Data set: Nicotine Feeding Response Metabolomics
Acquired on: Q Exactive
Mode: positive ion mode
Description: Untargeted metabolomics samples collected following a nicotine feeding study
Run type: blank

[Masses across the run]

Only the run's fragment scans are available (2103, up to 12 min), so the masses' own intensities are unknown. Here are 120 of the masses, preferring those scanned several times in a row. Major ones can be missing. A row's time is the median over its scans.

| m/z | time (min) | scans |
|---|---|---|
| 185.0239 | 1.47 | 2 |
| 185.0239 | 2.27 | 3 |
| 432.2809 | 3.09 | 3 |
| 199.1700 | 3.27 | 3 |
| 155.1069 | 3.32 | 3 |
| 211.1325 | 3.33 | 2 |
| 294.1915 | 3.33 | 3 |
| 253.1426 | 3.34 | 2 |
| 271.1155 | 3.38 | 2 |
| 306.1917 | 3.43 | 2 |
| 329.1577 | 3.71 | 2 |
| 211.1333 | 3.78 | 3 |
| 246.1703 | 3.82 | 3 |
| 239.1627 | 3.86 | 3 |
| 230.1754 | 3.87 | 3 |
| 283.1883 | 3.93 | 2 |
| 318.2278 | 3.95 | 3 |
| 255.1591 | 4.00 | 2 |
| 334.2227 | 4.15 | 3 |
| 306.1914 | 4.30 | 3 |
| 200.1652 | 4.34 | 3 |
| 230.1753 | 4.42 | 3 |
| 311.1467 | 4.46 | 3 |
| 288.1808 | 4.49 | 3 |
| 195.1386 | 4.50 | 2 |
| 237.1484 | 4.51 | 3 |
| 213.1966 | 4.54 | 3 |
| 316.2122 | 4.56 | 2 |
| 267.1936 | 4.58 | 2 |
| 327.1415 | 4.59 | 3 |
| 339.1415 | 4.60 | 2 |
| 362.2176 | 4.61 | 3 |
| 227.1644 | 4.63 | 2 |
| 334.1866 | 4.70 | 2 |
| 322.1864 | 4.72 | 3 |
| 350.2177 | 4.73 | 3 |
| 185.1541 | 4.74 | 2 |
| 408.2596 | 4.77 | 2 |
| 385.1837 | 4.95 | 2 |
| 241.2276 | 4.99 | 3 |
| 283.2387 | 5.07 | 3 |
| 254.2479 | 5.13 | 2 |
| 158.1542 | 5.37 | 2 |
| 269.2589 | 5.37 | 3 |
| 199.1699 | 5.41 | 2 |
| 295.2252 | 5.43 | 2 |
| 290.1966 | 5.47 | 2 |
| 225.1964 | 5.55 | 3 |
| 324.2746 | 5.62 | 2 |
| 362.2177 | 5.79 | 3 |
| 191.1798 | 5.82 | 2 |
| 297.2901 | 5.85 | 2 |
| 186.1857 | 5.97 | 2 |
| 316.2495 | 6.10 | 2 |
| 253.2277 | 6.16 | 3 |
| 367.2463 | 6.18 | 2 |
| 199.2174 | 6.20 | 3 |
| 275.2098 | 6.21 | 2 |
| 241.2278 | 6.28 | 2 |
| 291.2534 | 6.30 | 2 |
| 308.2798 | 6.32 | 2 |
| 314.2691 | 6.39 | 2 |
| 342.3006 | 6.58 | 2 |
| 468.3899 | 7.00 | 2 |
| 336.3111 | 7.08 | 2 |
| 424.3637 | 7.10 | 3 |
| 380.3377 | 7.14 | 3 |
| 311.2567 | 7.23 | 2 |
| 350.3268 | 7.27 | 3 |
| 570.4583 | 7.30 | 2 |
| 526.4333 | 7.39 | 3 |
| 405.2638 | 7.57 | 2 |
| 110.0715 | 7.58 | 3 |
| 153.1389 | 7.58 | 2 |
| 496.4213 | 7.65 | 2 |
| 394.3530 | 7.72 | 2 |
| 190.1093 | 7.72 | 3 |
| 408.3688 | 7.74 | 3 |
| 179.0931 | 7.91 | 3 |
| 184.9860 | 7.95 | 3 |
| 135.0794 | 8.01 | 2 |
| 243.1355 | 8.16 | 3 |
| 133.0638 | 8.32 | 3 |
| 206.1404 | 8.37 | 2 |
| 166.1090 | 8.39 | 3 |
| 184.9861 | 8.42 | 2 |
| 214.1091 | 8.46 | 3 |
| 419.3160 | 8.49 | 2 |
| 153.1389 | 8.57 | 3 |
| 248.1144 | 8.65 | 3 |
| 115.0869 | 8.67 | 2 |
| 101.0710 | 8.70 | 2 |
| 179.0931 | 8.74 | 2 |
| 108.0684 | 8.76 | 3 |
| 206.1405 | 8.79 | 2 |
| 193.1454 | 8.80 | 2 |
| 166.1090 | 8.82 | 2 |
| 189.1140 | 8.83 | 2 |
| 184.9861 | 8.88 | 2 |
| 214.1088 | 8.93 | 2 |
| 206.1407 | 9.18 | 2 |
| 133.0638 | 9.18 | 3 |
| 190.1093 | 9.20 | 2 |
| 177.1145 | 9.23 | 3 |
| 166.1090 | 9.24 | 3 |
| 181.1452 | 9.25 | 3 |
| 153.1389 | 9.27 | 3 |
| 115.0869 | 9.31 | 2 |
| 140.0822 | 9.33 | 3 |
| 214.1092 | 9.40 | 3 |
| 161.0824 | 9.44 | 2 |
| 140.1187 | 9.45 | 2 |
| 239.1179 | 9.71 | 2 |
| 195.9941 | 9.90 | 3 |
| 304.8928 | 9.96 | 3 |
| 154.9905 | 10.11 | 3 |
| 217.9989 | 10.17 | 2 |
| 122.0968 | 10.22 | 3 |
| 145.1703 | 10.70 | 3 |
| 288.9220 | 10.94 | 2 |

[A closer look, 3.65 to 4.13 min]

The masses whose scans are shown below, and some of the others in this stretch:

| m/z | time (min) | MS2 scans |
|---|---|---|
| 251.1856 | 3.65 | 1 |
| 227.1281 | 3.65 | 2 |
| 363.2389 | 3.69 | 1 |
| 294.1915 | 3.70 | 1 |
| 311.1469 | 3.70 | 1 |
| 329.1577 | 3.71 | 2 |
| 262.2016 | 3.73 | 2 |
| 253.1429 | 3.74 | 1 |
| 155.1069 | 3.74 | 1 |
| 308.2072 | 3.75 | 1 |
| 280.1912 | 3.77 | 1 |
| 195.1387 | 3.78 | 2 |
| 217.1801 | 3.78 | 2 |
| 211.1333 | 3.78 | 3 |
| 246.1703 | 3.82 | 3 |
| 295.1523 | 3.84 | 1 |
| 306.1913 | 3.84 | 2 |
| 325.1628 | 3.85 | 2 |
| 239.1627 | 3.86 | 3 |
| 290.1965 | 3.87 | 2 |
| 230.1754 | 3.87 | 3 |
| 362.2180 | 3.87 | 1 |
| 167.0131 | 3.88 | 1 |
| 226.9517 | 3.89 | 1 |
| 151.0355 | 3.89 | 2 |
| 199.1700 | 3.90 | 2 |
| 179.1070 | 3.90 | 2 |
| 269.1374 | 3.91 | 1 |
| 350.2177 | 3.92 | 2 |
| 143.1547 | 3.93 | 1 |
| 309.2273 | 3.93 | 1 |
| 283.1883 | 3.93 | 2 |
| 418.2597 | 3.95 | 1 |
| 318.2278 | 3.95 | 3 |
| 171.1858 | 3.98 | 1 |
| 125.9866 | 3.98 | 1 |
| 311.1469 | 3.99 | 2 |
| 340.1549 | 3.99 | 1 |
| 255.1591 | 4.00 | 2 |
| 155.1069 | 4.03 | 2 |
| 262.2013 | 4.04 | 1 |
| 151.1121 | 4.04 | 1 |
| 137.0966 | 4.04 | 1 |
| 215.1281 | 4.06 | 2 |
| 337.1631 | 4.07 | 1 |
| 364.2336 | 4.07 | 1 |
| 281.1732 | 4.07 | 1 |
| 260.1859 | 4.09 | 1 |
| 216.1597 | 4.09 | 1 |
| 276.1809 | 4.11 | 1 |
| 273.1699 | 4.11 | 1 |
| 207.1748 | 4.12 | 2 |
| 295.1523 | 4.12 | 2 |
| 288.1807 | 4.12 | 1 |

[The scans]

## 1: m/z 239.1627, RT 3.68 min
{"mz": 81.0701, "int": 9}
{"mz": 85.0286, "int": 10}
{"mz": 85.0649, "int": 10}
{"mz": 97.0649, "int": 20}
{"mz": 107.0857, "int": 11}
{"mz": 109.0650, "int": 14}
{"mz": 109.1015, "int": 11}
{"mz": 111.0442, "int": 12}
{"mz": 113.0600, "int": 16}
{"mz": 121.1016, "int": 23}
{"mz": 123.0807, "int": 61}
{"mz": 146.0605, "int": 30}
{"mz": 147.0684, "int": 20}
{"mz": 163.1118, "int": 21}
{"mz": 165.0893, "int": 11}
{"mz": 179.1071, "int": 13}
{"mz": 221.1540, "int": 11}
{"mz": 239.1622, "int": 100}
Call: C12H24NaO3+; most likely C12H24O3 as [M+Na]+. No structure assigned. This ion alone may not settle the call. Estimated probability 0.82.
Annotated peaks:
m/z 239.1622 C12H24NaO3+ precursor
m/z 165.0893 C8H14NaO2+
m/z 123.0807 C8H11O+
m/z 121.1016 C9H13+
m/z 113.0600 C6H9O2+
m/z 109.1015 C8H13+
m/z 109.0650 C7H9O+
m/z 107.0857 C8H11+
m/z 97.0649 C6H9O+
m/z 85.0649 C5H9O+
m/z 85.0286 C4H5O2+
m/z 81.0701 C6H9+

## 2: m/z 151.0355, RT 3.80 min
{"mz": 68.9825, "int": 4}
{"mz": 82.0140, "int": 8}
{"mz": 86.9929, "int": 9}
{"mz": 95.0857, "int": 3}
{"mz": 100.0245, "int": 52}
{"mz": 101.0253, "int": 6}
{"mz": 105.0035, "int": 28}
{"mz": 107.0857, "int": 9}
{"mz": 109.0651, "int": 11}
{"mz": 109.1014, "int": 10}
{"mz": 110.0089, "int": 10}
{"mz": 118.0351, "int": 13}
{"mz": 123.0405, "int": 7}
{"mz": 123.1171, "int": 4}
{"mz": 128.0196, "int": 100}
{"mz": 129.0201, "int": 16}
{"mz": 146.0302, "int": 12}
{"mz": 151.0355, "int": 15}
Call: Reads as magnesium adduct ion (MgC5H7N2O2+). Estimated probability 0.79.

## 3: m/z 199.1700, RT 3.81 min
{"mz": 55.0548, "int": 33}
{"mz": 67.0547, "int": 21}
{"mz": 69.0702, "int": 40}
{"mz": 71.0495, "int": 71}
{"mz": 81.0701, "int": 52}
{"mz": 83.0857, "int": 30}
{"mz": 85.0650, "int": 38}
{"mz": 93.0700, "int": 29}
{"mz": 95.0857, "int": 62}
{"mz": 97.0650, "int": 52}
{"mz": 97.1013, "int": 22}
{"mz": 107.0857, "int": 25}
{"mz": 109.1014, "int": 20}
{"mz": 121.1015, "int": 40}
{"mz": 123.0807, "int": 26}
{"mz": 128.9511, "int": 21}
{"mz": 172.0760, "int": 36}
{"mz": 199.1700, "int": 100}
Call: The ion is C12H23O2+. Estimated probability 1.00.
Annotated peaks:
m/z 199.1700 C12H23O2+ precursor
m/z 121.1015 C9H13+
m/z 109.1014 C8H13+
m/z 107.0857 C8H11+
m/z 97.1013 C7H13+
m/z 97.0650 C6H9O+
m/z 95.0857 C7H11+
m/z 93.0700 C7H9+
m/z 85.0650 C5H9O+
m/z 83.0857 C6H11+
m/z 81.0701 C6H9+
m/z 71.0495 C4H7O+
m/z 69.0702 C5H9+
m/z 67.0547 C5H7+
m/z 55.0548 C4H7+

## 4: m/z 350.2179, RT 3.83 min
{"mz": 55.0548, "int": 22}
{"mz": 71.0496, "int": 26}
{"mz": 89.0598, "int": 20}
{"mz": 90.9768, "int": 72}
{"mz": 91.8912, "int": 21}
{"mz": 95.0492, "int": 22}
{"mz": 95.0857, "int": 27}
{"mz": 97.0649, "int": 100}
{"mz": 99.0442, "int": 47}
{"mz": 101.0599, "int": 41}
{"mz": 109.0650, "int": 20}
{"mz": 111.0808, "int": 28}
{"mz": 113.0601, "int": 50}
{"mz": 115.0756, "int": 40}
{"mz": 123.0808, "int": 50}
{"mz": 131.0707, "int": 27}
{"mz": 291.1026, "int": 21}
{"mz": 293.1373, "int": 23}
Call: Ion formula probably C16H32NO7+. Estimated probability 0.81.
Annotated peaks:
m/z 131.0707 C6H11O3+
m/z 123.0808 C8H11O+
m/z 115.0756 C6H11O2+
m/z 113.0601 C6H9O2+
m/z 111.0808 C7H11O+
m/z 109.0650 C7H9O+
m/z 101.0599 C5H9O2+
m/z 99.0442 C5H7O2+
m/z 97.0649 C6H9O+
m/z 95.0857 C7H11+
m/z 95.0492 C6H7O+
m/z 89.0598 C4H9O2+
m/z 71.0496 C4H7O+
m/z 55.0548 C4H7+

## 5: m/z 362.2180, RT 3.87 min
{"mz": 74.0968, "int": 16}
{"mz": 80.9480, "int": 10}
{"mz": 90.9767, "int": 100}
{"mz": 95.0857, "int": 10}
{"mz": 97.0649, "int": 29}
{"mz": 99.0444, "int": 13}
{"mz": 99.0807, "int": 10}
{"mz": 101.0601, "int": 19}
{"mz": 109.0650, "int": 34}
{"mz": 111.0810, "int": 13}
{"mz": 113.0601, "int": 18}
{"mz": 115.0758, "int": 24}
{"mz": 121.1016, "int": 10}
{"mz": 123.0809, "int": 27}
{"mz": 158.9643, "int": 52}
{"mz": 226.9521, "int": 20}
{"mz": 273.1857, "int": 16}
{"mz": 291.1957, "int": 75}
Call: Low-mass fragments fit 123.0809 C8H11O+, 121.1016 C9H13+, 115.0758 C6H11O2+, 113.0601 C6H9O2+, 111.0810 C7H11O+, 109.0650 C7H9O+, 101.0601 C5H9O2+, 99.0807 C6H11O+, 99.0444 C5H7O2+, 97.0649 C6H9O+, 95.0857 C7H11+, 74.0968 C4H12N+.

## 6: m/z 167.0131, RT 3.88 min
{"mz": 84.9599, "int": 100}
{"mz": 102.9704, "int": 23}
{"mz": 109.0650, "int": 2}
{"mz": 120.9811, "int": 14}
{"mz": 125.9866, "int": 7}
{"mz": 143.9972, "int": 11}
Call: Reads as inorganic or metal-containing ion. Estimated probability 0.80.

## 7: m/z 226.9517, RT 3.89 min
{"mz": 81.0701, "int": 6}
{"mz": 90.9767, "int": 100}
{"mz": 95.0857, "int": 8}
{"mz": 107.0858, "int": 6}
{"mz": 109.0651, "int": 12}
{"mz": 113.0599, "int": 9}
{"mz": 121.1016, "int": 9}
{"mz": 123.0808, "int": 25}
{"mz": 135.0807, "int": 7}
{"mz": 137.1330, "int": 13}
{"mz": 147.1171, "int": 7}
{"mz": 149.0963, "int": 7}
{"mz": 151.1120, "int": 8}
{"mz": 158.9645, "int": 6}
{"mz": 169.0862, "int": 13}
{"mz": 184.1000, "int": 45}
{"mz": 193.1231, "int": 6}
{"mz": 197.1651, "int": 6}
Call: Reads as salt cluster ion. This scan alone may not settle the call. Estimated probability 0.78.

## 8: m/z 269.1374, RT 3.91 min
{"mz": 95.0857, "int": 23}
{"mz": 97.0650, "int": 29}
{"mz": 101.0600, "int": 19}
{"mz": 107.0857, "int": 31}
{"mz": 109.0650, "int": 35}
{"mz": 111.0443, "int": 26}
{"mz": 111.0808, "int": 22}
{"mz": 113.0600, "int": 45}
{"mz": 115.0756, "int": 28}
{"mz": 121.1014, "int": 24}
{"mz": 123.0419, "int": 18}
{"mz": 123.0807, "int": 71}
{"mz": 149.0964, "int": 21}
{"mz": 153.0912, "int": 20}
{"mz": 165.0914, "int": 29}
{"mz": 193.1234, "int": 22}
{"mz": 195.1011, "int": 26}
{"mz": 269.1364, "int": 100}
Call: Ion formula probably C12H22NaO5+. This scan alone may not settle the call. Estimated probability 0.54.
Annotated peaks:
m/z 269.1364 C12H22NaO5+ precursor
m/z 195.1011 C11H15O3+
m/z 193.1234 C12H17O2+
m/z 165.0914 C10H13O2+
m/z 153.0912 C9H13O2+
m/z 149.0964 C10H13O+
m/z 123.0807 C8H11O+
m/z 123.0419 C5H8NaO2+
m/z 121.1014 C9H13+
m/z 115.0756 C6H11O2+
m/z 113.0600 C6H9O2+
m/z 111.0808 C7H11O+
m/z 111.0443 C6H7O2+
m/z 109.0650 C7H9O+
m/z 107.0857 C8H11+
m/z 101.0600 C5H9O2+
m/z 97.0650 C6H9O+
m/z 95.0857 C7H11+

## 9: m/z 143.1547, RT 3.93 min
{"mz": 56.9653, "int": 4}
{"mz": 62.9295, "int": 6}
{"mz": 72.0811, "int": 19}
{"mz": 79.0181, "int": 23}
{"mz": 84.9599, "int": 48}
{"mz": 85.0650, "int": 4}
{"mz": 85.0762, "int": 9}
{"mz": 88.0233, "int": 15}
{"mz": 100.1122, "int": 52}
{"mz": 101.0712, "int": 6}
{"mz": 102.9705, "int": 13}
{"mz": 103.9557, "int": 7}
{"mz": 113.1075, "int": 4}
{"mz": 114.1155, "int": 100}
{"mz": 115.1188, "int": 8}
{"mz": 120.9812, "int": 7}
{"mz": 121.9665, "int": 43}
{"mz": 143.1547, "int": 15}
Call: C8H19N2+; most likely C8H18N2 as [M+H]+. No structure assigned. Estimated probability 0.74.
Annotated peaks:
m/z 143.1547 C8H19N2+ precursor
m/z 113.1075 C6H13N2+
m/z 100.1122 C6H14N+
m/z 85.0762 C4H9N2+
m/z 72.0811 C4H10N+

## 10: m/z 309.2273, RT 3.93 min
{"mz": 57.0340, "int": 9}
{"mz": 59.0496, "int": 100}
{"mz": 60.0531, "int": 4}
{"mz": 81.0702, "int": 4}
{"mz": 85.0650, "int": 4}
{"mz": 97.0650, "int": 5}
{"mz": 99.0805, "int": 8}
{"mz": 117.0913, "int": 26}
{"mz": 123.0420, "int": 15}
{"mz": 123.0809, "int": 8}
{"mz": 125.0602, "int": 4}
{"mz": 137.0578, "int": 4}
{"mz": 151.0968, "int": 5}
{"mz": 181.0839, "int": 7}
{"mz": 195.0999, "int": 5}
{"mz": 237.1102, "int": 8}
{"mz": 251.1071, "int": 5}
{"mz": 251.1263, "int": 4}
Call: C15H33O6+; most likely C15H32O6 as [M+H]+. No structure assigned. Estimated probability 0.93. Likely class: Organooxygen compounds.
Annotated peaks:
m/z 151.0968 C6H15O4+
m/z 125.0602 C7H9O2+
m/z 123.0809 C8H11O+
m/z 117.0913 C6H13O2+
m/z 99.0805 C6H11O+
m/z 97.0650 C6H9O+
m/z 85.0650 C5H9O+
m/z 59.0496 C3H7O+
m/z 57.0340 C3H5O+

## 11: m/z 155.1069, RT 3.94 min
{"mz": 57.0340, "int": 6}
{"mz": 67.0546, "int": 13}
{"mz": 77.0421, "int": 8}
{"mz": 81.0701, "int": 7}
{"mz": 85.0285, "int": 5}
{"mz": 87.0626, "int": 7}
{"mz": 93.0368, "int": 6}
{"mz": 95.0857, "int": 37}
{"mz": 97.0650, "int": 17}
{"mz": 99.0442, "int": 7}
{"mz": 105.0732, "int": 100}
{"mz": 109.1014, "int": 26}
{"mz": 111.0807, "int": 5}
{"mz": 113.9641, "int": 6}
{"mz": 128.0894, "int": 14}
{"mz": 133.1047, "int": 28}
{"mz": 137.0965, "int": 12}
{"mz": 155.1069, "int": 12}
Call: C9H15O2+; most likely C9H14O2 as [M+H]+. No structure assigned. Some main peaks are unassigned, so the spectrum may be mixed.

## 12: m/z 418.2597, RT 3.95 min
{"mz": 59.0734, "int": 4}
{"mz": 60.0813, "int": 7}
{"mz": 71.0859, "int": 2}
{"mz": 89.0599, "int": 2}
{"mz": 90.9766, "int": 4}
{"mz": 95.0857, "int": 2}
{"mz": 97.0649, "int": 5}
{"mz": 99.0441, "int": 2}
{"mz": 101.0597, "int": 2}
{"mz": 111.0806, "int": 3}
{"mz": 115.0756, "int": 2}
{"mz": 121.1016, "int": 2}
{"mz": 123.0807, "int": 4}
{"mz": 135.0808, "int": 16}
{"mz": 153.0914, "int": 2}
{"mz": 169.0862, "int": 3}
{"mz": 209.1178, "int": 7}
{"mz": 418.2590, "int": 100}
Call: Ranked ion formulas (unconfirmed): C24H36NO5+, score 0.90. Assuming C24H36NO5+: assigned ions: 209.1178 C12H17O3+, 169.0862 C9H13O3+, 153.0914 C9H13O2+, 135.0808 C9H11O+, 123.0807 C8H11O+, 121.1016 C9H13+, 115.0756 C6H11O2+, 111.0806 C7H11O+, 101.0597 C5H9O2+, 99.0441 C5H7O2+, 97.0649 C6H9O+, 95.0857 C7H11+, 71.0859 C5H11+.

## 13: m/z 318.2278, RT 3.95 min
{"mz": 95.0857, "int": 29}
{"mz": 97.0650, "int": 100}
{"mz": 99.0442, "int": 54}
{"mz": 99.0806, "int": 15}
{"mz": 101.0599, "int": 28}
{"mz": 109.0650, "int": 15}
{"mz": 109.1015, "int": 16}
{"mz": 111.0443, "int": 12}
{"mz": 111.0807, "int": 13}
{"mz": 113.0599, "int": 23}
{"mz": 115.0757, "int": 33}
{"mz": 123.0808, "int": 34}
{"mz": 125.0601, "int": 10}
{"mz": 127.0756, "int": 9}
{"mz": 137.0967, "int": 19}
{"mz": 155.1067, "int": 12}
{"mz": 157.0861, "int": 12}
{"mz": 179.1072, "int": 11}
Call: Ion formula probably C16H32NO5+. Estimated probability 0.55.
Annotated peaks:
m/z 157.0861 C8H13O3+
m/z 155.1067 C9H15O2+
m/z 137.0967 C9H13O+
m/z 127.0756 C7H11O2+
m/z 125.0601 C7H9O2+
m/z 123.0808 C8H11O+
m/z 115.0757 C6H11O2+
m/z 113.0599 C6H9O2+
m/z 111.0807 C7H11O+
m/z 111.0443 C6H7O2+
m/z 109.1015 C8H13+
m/z 109.0650 C7H9O+
m/z 101.0599 C5H9O2+
m/z 99.0806 C6H11O+
m/z 99.0442 C5H7O2+
m/z 97.0650 C6H9O+
m/z 95.0857 C7H11+

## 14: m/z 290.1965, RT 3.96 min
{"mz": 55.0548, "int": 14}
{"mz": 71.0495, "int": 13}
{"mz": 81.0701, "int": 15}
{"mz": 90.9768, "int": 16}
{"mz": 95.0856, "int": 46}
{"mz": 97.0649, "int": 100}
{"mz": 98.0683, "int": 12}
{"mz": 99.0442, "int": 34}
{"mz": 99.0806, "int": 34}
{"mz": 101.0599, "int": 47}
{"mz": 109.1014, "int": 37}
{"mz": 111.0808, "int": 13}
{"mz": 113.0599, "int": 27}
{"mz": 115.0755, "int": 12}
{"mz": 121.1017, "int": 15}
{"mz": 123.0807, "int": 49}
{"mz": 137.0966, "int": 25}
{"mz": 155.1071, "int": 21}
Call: C14H28NO5+; most likely C14H24O5 as [M+NH4]+. No structure assigned. Estimated probability 0.95.
Annotated peaks:
m/z 155.1071 C9H15O2+
m/z 137.0966 C9H13O+
m/z 123.0807 C8H11O+
m/z 121.1017 C9H13+
m/z 115.0755 C6H11O2+
m/z 113.0599 C6H9O2+
m/z 111.0808 C7H11O+
m/z 109.1014 C8H13+
m/z 101.0599 C5H9O2+
m/z 99.0806 C6H11O+
m/z 99.0442 C5H7O2+
m/z 97.0649 C6H9O+
m/z 95.0856 C7H11+
m/z 81.0701 C6H9+
m/z 71.0495 C4H7O+
m/z 55.0548 C4H7+

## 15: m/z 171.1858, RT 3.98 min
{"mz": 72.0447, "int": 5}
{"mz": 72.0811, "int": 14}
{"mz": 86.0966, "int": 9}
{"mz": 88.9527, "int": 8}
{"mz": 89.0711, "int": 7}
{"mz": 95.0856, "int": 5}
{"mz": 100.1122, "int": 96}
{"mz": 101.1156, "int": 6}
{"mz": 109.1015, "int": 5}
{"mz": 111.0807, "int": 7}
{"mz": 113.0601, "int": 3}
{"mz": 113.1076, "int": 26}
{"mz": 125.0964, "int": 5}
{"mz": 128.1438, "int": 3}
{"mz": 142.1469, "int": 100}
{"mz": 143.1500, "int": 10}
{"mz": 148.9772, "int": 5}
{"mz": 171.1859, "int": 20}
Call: C10H23N2+; most likely C10H22N2 as [M+H]+. No structure assigned. Estimated probability 0.88.
Structure candidates for C10H22N2 [M+H]+, most likely first:
0.15 N,N,N',N'-tetraethylethene-1,2-diamine, CCN(C=CN(CC)CC)CC
0.85 something else
Annotated peaks:
m/z 171.1859 C10H23N2+ precursor
m/z 113.1076 C6H13N2+
m/z 100.1122 C6H14N+
m/z 86.0966 C5H12N+
m/z 72.0811 C4H10N+

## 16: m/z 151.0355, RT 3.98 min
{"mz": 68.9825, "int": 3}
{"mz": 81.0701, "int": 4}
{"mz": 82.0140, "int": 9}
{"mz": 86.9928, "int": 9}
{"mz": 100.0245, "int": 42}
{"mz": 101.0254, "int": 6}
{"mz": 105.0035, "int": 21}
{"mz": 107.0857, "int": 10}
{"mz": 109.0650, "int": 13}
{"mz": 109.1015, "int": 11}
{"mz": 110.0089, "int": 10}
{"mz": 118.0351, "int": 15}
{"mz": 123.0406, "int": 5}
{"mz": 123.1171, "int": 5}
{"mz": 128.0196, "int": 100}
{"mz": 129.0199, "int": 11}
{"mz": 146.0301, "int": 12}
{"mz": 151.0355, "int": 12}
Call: Reads as magnesium adduct ion (MgC5H7N2O2+). Estimated probability 0.79.

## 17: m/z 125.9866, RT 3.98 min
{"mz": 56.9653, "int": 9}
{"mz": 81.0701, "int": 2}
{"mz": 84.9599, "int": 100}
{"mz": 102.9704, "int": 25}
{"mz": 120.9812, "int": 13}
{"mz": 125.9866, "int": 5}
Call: Reads as calcium adduct ion (CaC3H4NO2+). Estimated probability 0.65.

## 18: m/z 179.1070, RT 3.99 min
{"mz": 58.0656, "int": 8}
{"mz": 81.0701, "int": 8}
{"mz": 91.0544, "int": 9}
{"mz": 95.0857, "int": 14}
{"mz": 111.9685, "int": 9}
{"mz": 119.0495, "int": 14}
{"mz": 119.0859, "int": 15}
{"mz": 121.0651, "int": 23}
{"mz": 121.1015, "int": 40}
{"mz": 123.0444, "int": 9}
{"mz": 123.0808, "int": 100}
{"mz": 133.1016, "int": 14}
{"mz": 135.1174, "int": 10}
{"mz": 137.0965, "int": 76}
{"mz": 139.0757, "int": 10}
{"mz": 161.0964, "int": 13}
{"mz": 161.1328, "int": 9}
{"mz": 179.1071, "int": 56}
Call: The ion is C11H15O2+. Estimated probability 1.00.
Annotated peaks:
m/z 179.1071 C11H15O2+ precursor
m/z 161.0964 C11H13O+
m/z 139.0757 C8H11O2+
m/z 137.0965 C9H13O+
m/z 135.1174 C10H15+
m/z 133.1016 C10H13+
m/z 123.0808 C8H11O+
m/z 123.0444 C7H7O2+
m/z 121.1015 C9H13+
m/z 121.0651 C8H9O+
m/z 119.0859 C9H11+
m/z 119.0495 C8H7O+
m/z 95.0857 C7H11+
m/z 91.0544 C7H7+
m/z 81.0701 C6H9+

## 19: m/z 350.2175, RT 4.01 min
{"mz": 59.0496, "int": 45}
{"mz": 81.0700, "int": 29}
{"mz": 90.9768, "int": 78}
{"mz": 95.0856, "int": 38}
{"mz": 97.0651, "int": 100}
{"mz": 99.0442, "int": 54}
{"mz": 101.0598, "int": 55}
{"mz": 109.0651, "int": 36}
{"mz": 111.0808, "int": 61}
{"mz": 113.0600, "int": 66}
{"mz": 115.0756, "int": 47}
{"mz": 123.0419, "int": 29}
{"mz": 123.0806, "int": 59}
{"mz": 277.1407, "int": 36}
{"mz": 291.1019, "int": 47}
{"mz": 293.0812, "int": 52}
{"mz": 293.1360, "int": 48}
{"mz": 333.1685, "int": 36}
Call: Ion formula probably C16H32NO7+. Estimated probability 0.70.
Annotated peaks:
m/z 123.0806 C8H11O+
m/z 115.0756 C6H11O2+
m/z 113.0600 C6H9O2+
m/z 111.0808 C7H11O+
m/z 109.0651 C7H9O+
m/z 101.0598 C5H9O2+
m/z 99.0442 C5H7O2+
m/z 97.0651 C6H9O+
m/z 95.0856 C7H11+
m/z 81.0700 C6H9+
m/z 59.0496 C3H7O+

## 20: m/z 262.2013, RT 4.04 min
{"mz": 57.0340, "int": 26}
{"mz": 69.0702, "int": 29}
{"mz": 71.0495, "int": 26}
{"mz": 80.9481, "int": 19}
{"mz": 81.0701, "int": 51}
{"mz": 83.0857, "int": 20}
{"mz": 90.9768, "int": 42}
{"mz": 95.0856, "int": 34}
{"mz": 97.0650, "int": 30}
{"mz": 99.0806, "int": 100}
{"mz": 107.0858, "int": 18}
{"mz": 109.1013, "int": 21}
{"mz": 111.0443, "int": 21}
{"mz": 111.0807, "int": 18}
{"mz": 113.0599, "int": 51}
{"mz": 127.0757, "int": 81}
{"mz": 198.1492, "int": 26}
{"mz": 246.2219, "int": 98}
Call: The ion is C13H28NO4+. Estimated probability 0.91.
Annotated peaks:
m/z 198.1492 C11H20NO2+
m/z 127.0757 C7H11O2+
m/z 113.0599 C6H9O2+
m/z 111.0807 C7H11O+
m/z 111.0443 C6H7O2+
m/z 109.1013 C8H13+
m/z 107.0858 C8H11+
m/z 99.0806 C6H11O+
m/z 97.0650 C6H9O+
m/z 95.0856 C7H11+
m/z 83.0857 C6H11+
m/z 81.0701 C6H9+
m/z 71.0495 C4H7O+
m/z 69.0702 C5H9+
m/z 57.0340 C3H5O+

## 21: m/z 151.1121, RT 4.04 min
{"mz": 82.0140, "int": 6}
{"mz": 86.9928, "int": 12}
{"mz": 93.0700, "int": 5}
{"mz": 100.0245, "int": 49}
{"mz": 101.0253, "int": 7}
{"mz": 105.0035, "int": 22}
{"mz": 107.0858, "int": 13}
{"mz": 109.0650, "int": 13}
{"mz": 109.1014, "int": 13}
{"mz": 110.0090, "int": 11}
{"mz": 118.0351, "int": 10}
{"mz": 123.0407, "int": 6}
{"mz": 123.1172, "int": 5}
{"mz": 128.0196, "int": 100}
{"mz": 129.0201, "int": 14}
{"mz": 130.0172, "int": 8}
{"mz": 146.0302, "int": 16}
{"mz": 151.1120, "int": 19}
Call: The ion is C10H15O+. Some main peaks are unassigned, so the spectrum may be mixed.

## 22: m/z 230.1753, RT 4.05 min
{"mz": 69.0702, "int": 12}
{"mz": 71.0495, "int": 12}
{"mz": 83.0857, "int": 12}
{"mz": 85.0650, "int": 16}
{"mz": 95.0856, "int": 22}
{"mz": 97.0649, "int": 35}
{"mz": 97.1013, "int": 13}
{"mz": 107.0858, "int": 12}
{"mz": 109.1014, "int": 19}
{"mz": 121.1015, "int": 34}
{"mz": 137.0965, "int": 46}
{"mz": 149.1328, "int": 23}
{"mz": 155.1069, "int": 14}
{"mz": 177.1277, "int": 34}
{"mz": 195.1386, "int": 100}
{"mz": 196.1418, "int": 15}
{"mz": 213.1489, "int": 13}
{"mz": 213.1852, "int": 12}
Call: The ion is C12H24NO3+. Estimated probability 1.00.
Annotated peaks:
m/z 213.1489 C12H21O3+
m/z 195.1386 C12H19O2+
m/z 177.1277 C12H17O+
m/z 155.1069 C9H15O2+
m/z 149.1328 C11H17+
m/z 137.0965 C9H13O+
m/z 121.1015 C9H13+
m/z 109.1014 C8H13+
m/z 107.0858 C8H11+
m/z 97.1013 C7H13+
m/z 97.0649 C6H9O+
m/z 95.0856 C7H11+
m/z 85.0650 C5H9O+
m/z 83.0857 C6H11+
m/z 71.0495 C4H7O+
m/z 69.0702 C5H9+

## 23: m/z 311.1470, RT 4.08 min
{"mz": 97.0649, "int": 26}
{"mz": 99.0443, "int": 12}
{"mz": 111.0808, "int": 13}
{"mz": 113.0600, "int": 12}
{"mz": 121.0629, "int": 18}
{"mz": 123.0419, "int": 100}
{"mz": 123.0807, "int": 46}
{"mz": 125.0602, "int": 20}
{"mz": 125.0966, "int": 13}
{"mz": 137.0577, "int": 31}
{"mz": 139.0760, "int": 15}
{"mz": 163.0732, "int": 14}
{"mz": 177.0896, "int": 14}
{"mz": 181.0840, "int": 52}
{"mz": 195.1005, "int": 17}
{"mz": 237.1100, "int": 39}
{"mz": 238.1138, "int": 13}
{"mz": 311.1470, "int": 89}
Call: Ion formula probably C14H24NaO6+. This scan alone may not settle the call. Estimated probability 0.81.
Annotated peaks:
m/z 311.1470 C14H24NaO6+ precursor
m/z 237.1100 C11H18NaO4+
m/z 195.1005 C9H16NaO3+
m/z 181.0840 C8H14NaO3+
m/z 177.0896 C9H14NaO2+
m/z 163.0732 C8H12NaO2+
m/z 139.0760 C8H11O2+
m/z 137.0577 C6H10NaO2+
m/z 125.0966 C8H13O+
m/z 125.0602 C7H9O2+
m/z 123.0807 C8H11O+
m/z 123.0419 C5H8NaO2+
m/z 121.0629 C6H10NaO+
m/z 113.0600 C6H9O2+
m/z 111.0808 C7H11O+
m/z 99.0443 C5H7O2+
m/z 97.0649 C6H9O+

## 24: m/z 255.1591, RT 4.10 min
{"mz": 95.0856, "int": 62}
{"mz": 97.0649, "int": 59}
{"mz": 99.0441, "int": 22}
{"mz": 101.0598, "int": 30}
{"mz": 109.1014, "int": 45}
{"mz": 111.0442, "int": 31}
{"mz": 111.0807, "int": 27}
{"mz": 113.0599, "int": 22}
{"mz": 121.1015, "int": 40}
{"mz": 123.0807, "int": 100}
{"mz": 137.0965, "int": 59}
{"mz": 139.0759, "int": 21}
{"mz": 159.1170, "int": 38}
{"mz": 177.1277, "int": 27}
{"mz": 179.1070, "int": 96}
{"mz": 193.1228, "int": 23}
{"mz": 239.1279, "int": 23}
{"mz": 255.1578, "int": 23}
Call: The ion is C14H23O4+. Estimated probability 1.00.
Annotated peaks:
m/z 255.1578 C14H23O4+ precursor
m/z 239.1279 C13H19O4+
m/z 193.1228 C12H17O2+
m/z 179.1070 C11H15O2+
m/z 177.1277 C12H17O+
m/z 159.1170 C12H15+
m/z 139.0759 C8H11O2+
m/z 137.0965 C9H13O+
m/z 123.0807 C8H11O+
m/z 121.1015 C9H13+
m/z 113.0599 C6H9O2+
m/z 111.0807 C7H11O+
m/z 111.0442 C6H7O2+
m/z 109.1014 C8H13+
m/z 101.0598 C5H9O2+
m/z 99.0441 C5H7O2+
m/z 97.0649 C6H9O+
m/z 95.0856 C7H11+

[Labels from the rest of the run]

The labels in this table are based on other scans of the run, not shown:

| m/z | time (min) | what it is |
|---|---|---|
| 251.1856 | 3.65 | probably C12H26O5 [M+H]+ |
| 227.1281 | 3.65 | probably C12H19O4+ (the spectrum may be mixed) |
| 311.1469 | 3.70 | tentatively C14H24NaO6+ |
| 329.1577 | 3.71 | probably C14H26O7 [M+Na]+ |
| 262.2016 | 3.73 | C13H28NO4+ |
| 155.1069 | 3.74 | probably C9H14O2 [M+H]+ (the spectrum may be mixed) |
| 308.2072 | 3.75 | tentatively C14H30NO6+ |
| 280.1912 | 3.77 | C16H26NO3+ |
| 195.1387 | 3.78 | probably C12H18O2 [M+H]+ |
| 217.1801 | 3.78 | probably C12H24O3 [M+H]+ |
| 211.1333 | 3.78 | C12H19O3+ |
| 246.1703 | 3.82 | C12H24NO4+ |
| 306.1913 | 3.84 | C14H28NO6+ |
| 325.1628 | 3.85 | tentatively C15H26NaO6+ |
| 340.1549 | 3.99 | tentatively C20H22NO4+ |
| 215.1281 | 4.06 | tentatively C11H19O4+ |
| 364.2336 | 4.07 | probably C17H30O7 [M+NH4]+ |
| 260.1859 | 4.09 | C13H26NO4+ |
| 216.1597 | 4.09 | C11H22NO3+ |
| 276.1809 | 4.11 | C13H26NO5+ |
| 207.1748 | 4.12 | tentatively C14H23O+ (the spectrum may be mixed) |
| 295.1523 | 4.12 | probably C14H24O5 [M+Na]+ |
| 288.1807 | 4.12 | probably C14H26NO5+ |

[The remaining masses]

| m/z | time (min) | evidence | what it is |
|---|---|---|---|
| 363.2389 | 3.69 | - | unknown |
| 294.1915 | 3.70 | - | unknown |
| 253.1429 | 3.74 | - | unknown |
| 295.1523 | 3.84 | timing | probably [M+Na]+ of the molecule that gives 290.1965 (C14H24O5) |
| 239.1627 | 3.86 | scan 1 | probably C12H24O3 [M+Na]+ |
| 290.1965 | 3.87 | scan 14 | probably C14H24O5 [M+NH4]+ |
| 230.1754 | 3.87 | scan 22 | C12H24NO3+ |
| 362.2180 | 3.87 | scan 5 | unknown |
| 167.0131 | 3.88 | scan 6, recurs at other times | probably an inorganic or metal-containing ion (perhaps background, or a peak's tail) |
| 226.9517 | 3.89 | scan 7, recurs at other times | probably a salt cluster ion (perhaps background, or a peak's tail) |
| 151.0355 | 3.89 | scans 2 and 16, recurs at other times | probably a magnesium adduct ion (perhaps background, or a peak's tail) |
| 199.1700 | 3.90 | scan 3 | C12H23O2+ |
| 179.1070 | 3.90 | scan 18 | C11H15O2+ |
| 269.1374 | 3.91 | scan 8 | tentatively C12H22NaO5+ |
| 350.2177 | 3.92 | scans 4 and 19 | tentatively C16H32NO7+ |
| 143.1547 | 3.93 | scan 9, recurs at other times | probably C8H18N2 [M+H]+ (perhaps background, or a peak's tail) |
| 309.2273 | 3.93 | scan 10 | probably C15H32O6 [M+H]+ |
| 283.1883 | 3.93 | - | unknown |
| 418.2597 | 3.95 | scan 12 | unknown |
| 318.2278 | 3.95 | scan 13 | tentatively C16H32NO5+ |
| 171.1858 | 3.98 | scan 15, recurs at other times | probably C10H22N2 [M+H]+ (perhaps background, or a peak's tail) |
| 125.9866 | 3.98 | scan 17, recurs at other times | probably a calcium adduct ion (perhaps background, or a peak's tail) |
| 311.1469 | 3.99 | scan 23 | tentatively C14H24NaO6+ |
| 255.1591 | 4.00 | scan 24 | C14H23O4+ |
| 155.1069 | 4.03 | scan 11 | probably C9H14O2 [M+H]+ (the spectrum may be mixed) |
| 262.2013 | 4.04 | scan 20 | C13H28NO4+ |
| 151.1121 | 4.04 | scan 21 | probably C10H15O+ (the spectrum may be mixed) |
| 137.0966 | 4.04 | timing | probably [M+H-H2O]+ of the molecule that gives 155.1069 (C9H14O2) |
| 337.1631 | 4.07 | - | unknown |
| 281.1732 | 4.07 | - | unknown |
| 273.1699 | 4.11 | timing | probably [M+H]+ of the molecule that gives 295.1523 (C14H24O5) |

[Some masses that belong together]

- At 3.87 min, 2 masses probably come from one molecule, C14H24O5: 290.1965 [M+NH4]+ and 295.1523 [M+Na]+.
- At 4.03 min, 2 masses probably come from one molecule, C9H14O2: 155.1069 [M+H]+ and 137.0966 [M+H-H2O]+.
- At 4.12 min, 2 masses probably come from one molecule, C14H24O5: 295.1523 [M+Na]+ and 273.1699 [M+H]+.